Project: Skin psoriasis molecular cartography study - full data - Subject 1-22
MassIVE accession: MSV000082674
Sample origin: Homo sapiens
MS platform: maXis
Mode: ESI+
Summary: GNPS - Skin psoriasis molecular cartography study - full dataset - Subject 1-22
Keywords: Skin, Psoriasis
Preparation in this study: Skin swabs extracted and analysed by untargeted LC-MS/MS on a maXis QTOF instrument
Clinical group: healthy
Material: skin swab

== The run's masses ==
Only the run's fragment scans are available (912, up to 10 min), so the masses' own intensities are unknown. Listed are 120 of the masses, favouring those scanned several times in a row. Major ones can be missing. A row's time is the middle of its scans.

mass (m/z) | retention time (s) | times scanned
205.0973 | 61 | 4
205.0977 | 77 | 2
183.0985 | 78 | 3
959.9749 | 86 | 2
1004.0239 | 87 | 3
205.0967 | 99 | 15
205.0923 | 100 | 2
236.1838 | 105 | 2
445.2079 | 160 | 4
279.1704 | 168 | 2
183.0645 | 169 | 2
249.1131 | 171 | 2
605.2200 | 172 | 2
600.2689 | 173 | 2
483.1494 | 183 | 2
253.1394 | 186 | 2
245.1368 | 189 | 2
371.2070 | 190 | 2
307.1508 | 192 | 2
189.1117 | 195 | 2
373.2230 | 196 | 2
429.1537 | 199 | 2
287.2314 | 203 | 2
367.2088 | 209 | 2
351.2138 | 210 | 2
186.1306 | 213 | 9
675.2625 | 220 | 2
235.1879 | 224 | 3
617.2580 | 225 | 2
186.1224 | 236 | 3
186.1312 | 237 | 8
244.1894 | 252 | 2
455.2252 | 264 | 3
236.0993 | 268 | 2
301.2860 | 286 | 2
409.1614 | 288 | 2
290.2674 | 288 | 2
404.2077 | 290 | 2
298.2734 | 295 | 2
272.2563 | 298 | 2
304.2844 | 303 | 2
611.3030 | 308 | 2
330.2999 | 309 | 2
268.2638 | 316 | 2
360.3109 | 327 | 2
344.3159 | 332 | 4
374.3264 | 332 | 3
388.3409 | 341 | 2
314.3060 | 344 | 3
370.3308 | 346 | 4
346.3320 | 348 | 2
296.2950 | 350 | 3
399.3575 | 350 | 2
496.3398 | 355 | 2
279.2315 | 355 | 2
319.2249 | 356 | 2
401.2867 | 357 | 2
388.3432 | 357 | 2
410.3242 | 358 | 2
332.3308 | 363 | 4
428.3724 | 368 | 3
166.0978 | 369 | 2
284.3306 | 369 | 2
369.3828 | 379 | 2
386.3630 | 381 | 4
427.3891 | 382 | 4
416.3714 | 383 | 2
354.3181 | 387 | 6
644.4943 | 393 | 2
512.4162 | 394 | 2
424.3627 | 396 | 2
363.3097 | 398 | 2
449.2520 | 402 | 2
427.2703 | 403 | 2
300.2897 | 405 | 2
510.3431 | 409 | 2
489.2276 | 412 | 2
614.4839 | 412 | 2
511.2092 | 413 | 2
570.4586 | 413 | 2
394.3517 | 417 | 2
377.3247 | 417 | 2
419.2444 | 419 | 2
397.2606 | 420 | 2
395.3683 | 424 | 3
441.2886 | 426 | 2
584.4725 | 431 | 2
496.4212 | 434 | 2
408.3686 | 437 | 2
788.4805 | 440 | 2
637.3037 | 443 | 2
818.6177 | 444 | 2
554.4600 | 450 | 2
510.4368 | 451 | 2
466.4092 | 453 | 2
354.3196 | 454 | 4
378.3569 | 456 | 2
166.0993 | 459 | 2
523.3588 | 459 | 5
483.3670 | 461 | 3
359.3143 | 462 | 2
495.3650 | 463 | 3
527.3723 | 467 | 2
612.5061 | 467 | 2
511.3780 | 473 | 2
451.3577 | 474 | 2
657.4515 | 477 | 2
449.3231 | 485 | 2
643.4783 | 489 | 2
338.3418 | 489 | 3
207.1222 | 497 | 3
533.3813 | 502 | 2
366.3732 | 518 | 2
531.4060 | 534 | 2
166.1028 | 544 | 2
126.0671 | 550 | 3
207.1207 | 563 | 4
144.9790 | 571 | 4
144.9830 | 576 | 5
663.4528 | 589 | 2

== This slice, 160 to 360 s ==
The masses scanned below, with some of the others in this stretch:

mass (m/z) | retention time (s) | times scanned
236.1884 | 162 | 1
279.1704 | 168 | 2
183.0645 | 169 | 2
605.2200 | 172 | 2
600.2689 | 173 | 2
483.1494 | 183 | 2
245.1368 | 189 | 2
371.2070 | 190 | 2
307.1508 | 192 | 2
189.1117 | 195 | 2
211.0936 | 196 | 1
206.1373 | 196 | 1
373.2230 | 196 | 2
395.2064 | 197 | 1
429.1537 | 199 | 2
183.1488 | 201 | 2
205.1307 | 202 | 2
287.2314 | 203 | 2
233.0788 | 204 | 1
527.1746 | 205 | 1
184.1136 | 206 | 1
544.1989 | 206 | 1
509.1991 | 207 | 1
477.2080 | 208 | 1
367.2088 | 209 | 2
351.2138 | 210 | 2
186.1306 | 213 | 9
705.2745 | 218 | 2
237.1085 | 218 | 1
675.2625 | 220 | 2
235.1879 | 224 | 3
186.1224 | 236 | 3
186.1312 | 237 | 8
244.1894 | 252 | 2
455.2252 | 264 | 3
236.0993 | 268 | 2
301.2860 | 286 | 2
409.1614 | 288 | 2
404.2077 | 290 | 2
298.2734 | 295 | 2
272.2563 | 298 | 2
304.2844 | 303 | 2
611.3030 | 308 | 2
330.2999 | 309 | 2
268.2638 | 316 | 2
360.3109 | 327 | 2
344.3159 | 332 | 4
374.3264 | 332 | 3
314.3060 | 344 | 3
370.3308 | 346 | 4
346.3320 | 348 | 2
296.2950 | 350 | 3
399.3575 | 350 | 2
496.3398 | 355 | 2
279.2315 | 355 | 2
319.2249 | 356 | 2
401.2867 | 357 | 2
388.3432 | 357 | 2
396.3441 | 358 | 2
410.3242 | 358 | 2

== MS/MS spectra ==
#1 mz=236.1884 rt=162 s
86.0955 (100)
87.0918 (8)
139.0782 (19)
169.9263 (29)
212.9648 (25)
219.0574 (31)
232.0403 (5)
Low-mass fragments fit 87.0918 C4H11N2+, 86.0955 C5H12N+.

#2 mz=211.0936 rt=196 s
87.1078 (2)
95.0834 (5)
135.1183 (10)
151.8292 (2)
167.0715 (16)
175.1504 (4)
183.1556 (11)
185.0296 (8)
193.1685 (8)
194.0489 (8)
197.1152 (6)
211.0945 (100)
Tentative composition C9H16NaO4+. This scan alone may not settle the call.

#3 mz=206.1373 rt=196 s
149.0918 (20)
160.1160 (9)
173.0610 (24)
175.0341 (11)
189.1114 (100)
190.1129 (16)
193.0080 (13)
The ion is C9H20NO4+. This scan alone may not settle the call.
Peak assignments:
  189.1114 C9H17O4+ loss of NH3

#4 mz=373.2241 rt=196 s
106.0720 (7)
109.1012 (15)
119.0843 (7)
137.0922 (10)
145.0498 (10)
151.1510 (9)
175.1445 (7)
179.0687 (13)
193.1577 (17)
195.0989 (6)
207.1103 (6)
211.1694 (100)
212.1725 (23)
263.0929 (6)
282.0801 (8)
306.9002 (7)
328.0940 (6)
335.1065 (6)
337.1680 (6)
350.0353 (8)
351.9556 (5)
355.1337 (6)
C19H33O7+; most likely C19H32O7 as [M+H]+. No structure assigned.
Peak assignments:
  109.1012 C8H13+
  119.0843 C9H11+
  145.0498 C6H9O4+
  179.0687 C10H11O3+
  193.1577 C13H21O+
  211.1694 C13H23O2+

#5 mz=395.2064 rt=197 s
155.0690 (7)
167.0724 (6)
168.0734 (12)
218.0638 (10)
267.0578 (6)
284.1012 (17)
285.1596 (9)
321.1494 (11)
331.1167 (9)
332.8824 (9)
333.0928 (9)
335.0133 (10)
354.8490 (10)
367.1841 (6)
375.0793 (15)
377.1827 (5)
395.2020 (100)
Elutes with scan 4, and together they fit one molecule, C19H32O7, as [M+H]+ there and [M+Na]+ here. That would make the ion C19H32NaO7+.

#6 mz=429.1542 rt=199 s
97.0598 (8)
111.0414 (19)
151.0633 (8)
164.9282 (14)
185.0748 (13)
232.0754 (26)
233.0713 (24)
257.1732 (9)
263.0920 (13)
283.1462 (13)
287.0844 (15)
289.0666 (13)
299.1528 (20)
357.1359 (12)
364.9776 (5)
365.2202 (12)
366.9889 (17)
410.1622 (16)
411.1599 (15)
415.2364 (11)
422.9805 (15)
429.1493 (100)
Tentative composition C21H26NaO8+. This scan alone may not settle the call. Much of the strong signal is not assigned to this ion.

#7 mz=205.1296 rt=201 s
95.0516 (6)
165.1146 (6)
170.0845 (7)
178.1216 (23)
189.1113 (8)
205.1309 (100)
Tentative composition C10H18N2NaO+. This scan alone may not settle the call.

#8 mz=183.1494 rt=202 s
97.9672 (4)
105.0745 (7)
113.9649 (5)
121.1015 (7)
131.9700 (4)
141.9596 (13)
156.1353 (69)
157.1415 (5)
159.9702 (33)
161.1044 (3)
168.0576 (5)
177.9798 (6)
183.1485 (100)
The ion is C10H19N2O+. This scan alone may not settle the call. Much of the strong signal is not assigned to this ion.

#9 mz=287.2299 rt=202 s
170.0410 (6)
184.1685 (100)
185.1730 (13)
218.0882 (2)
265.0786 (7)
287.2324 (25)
[M+H]+ of C15H30N2O3, probably carboxymethyl-dimethyl-[3-(octanoylamino)propyl]azanium, CCCCCCCC(=O)NCCC[N+](C)(C)CC(=O)[O-].
Possible structures for C15H30N2O3 [M+H]+ (probability):
  carboxymethyl-dimethyl-[3-(octanoylamino)propyl]azanium, CCCCCCCC(=O)NCCC[N+](C)(C)CC(=O)[O-], p=80%
  other, p=20%
Peak assignments:
  184.1685 C11H22NO+
  287.2324 precursor

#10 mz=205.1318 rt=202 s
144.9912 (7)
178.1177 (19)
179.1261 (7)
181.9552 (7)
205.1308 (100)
Tentative composition C10H18N2NaO+. This scan alone may not settle the call.

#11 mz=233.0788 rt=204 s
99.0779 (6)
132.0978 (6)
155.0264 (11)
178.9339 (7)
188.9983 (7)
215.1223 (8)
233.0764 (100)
The ion is C11H14NaO4+. This scan alone may not settle the call.

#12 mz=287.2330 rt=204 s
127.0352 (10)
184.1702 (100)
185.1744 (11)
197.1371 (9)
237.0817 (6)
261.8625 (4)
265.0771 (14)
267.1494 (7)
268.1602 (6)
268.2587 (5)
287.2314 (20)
[M+H]+ of C15H30N2O3, probably carboxymethyl-dimethyl-[3-(octanoylamino)propyl]azanium, CCCCCCCC(=O)NCCC[N+](C)(C)CC(=O)[O-]. This scan alone may not settle the call.
Possible structures for C15H30N2O3 [M+H]+ (probability):
  carboxymethyl-dimethyl-[3-(octanoylamino)propyl]azanium, CCCCCCCC(=O)NCCC[N+](C)(C)CC(=O)[O-], p=77%
  other, p=23%
Peak assignments:
  184.1702 C11H22NO+
  287.2314 precursor

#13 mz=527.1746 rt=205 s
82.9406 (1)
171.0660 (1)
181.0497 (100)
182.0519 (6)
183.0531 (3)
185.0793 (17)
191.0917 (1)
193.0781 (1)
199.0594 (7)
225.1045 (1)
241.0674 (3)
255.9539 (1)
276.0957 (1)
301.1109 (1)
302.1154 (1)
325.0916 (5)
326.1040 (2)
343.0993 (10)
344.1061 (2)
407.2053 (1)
[M+H]+ of C24H30O13; a weak lead is COc1cc(C(=O)OCC2OC(Oc3cc(OC)c(OC)c(OC)c3)C(O)C(O)C2O)cc(OC)c1O or something close to it.
Possible structures for C24H30O13 [M+H]+ (probability):
  COc1cc(C(=O)OCC2OC(Oc3cc(OC)c(OC)c(OC)c3)C(O)C(O)C2O)cc(OC)c1O, p=12%
  COc1cc(OC)c(OC2OC(COC(=O)c3cc(OC)c(O)c(OC)c3)C(O)C(O)C2O)c(OC)c1 (in silico), p=4%
  other, p=84%
Peak assignments:
  181.0497 C9H9O4+
  185.0793 C9H13O4+
  199.0594 C9H11O5+
  325.0916 C15H17O8+
  343.0993 C15H19O9+

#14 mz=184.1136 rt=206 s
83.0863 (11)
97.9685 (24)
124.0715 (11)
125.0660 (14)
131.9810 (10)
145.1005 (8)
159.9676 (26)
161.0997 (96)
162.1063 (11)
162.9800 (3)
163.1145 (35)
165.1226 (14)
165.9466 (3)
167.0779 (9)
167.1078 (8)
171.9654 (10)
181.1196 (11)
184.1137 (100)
No confident match or formula.

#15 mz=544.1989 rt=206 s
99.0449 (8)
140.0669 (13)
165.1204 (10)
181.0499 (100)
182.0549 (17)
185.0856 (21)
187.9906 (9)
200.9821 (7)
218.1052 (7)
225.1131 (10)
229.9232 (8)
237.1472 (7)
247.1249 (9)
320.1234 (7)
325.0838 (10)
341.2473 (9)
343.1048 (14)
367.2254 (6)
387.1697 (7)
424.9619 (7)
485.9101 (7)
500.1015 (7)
Elutes with scan 13, and the two masses fit one molecule, C24H30O13, as [M+H]+ there and [M+NH4]+ here. [M+NH4]+ of C24H30O13; a weak lead is COc1cc(C(=O)OCC2OC(Oc3cc(OC)c(OC)c(OC)c3)C(O)C(O)C2O)cc(OC)c1O or something close to it. This scan alone may not settle the call.
Possible structures for C24H30O13 [M+NH4]+ (probability):
  COc1cc(C(=O)OCC2OC(Oc3cc(OC)c(OC)c(OC)c3)C(O)C(O)C2O)cc(OC)c1O, p=17%
  COc1cc(C(=O)OCC2OC(Oc3c(OC)cc(CO)cc3OC)C(O)C(O)C2O)cc(OC)c1O (in silico), p=6%
  COc1cc(OC)c(OC2OC(COC(=O)c3cc(OC)c(O)c(OC)c3)C(O)C(O)C2O)c(OC)c1 (in silico), p=3%
  other, p=74%
Peak assignments:
  99.0449 C5H7O2+
  181.0499 C9H9O4+
  225.1131 C12H17O4+
  237.1472 C14H21O3+

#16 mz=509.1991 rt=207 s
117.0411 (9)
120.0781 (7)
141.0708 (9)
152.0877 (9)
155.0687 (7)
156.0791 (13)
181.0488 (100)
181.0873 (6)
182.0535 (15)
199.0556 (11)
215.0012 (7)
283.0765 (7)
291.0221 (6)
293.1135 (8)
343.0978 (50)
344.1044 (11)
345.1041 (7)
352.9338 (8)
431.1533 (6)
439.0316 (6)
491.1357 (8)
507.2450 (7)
Tentative composition C25H33O11+. This scan alone may not settle the call.
Peak assignments:
  141.0708 C11H9+
  181.0488 C9H9O4+
  344.1044 C22H16O4+•
  431.1533 C19H27O11+ loss of C6H6

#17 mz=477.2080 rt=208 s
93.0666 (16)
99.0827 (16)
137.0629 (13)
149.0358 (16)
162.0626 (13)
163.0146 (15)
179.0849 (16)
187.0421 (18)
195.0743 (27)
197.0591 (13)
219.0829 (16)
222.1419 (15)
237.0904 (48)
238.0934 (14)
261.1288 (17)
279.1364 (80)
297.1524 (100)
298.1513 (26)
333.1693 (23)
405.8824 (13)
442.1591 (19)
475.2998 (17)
The ion is C25H33O9+. This scan alone may not settle the call.

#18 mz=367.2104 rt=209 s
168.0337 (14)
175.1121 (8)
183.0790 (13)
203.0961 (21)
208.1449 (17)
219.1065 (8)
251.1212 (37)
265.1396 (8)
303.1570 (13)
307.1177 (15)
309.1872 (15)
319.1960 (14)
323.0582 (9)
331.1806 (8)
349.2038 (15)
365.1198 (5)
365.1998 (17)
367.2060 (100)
Tentative composition C18H32NaO6+. This scan alone may not settle the call.

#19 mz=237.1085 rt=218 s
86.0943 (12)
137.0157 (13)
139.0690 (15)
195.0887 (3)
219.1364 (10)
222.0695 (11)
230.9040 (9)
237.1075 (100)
Tentative composition C11H18NaO4+. Another ion of the same compound would help confirm this.

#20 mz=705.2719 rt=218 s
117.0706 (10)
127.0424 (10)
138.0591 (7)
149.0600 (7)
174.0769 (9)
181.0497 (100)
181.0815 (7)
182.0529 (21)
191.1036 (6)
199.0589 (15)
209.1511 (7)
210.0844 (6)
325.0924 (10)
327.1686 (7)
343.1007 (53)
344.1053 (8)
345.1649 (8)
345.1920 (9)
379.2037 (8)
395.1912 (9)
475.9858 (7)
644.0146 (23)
C35H45O15+; most likely C35H44O15 as [M+H]+. No structure assigned. Class: Lignan glycosides. This scan alone may not settle the call.
Possible structures for C35H44O15 [M+H]+ (probability):
  COc1cc(CC(CO)C(CO)Cc2ccc(OC3OC(COC(=O)c4cc(OC)c(O)c(OC)c4)C(O)C(O)C3O)c(OC)c2)ccc1O (in silico), p=13%
  other, p=87%
Peak assignments:
  117.0706 C9H9+
  149.0600 C9H9O2+
  181.0497 C9H9O4+
  199.0589 C9H11O5+
  325.0924 C15H17O8+
  343.1007 C15H19O9+
  345.1649 C27H21+
  345.1920 C17H29O7+
  379.2037 C28H27O+
  395.1912 C17H31O10+

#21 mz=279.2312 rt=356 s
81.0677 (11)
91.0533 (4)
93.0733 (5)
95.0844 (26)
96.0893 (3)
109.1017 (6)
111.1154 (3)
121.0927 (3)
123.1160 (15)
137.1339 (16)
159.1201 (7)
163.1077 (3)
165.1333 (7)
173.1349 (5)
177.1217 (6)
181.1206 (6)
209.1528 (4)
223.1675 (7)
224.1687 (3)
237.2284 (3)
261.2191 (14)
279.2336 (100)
The ion is C18H31O2+.
Peak assignments:
  91.0533 C7H7+
  95.0844 C7H11+
  109.1017 C8H13+
  123.1160 C9H15+
  209.1528 C13H21O2+ loss of C5H10
  223.1675 C14H23O2+ loss of C4H8
  261.2191 C18H29O+ loss of H2O
  279.2336 precursor

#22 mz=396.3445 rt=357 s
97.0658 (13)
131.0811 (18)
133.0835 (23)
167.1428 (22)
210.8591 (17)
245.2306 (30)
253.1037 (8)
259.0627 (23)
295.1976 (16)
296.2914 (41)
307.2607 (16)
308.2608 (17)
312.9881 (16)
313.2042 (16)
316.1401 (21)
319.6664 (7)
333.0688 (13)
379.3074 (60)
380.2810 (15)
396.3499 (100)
Low-mass fragments fit 131.0811 C5H11N2O2+, 97.0658 C6H9O+.

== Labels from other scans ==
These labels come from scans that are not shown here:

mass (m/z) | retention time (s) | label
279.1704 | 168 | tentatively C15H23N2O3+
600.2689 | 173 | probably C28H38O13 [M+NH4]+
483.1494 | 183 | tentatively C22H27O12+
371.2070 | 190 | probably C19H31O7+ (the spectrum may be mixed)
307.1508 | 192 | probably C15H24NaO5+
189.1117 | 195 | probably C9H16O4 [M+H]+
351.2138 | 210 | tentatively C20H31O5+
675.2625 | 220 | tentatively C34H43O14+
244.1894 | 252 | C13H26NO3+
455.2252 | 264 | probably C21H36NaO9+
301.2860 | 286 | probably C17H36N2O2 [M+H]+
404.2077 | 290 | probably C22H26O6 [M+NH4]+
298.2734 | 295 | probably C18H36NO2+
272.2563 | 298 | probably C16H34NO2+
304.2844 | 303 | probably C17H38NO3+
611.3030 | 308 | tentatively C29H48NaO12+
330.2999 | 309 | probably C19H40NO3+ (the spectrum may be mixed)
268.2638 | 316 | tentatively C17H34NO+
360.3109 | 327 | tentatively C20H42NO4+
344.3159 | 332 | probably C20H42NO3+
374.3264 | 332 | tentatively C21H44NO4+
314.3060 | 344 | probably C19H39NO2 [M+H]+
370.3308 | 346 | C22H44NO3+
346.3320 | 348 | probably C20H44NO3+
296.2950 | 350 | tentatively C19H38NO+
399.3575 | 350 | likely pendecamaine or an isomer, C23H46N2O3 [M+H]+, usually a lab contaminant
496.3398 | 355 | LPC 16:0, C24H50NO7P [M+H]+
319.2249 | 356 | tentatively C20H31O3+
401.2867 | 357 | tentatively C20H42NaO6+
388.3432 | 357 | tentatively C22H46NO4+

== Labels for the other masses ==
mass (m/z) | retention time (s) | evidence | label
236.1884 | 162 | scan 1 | not assigned
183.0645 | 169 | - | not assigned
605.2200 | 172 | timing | probably [M+Na]+ of the molecule that gives 600.2689 (C28H38O13)
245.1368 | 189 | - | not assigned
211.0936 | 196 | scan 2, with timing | probably [M+Na]+ of the molecule that gives 189.1117 (C9H16O4)
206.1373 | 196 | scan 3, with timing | probably [M+NH4]+ of the molecule that gives 189.1117 (C9H16O4)
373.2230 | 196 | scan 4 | probably C19H32O7 [M+H]+
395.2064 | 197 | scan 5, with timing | probably [M+Na]+ of the molecule that gives 373.2230 (C19H32O7)
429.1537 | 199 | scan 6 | tentatively C21H26NaO8+ (the spectrum may be mixed)
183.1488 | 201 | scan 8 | probably C10H19N2O+ (the spectrum may be mixed)
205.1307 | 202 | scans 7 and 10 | tentatively C10H18N2NaO+
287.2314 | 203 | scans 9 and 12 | likely carboxymethyl-dimethyl-[3-(octanoylamino)propyl]azanium, C15H30N2O3 [M+H]+, usually a lab contaminant
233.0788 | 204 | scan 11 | probably C11H14NaO4+
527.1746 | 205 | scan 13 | tentatively COc1cc(C(=O)OCC2OC(Oc3cc(OC)c(OC)c(OC)c3)C(O)C(O)C2O)cc(OC)c1O or an isomer, C24H30O13 [M+H]+
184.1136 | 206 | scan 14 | not assigned
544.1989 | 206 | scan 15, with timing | probably [M+NH4]+ of the molecule that gives 527.1746 (C24H30O13)
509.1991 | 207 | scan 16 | tentatively C25H33O11+
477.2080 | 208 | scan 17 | probably C25H33O9+
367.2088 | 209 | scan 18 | tentatively C18H32NaO6+
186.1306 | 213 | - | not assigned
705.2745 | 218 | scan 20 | probably C35H44O15 [M+H]+
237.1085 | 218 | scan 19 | tentatively C11H18NaO4+
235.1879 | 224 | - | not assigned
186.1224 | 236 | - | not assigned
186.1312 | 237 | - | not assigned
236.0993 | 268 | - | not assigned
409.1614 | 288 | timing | probably [M+Na]+ of the molecule that gives 404.2077 (C22H26O6)
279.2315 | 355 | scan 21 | C18H31O2+
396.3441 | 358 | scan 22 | not assigned
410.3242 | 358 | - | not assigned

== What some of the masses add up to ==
- At 173 s, 2 masses probably come from one molecule, C28H38O13: 600.2689 [M+NH4]+ and 605.2200 [M+Na]+.
- At 195 s, 3 masses probably come from one molecule, C9H16O4: 189.1117 [M+H]+, 211.0936 [M+Na]+ and 206.1373 [M+NH4]+.
- At 196 s, 2 masses probably come from one molecule, C19H32O7: 373.2230 [M+H]+ and 395.2064 [M+Na]+.
- At 205 s, 2 masses probably come from one molecule, tentatively COc1cc(C(=O)OCC2OC(Oc3cc(OC)c(OC)c(OC)c3)C(O)C(O)C2O)cc(OC)c1O or an isomer (C24H30O13): 527.1746 [M+H]+ and 544.1989 [M+NH4]+.
- At 290 s, 2 masses probably come from one molecule, C22H26O6: 404.2077 [M+NH4]+ and 409.1614 [M+Na]+.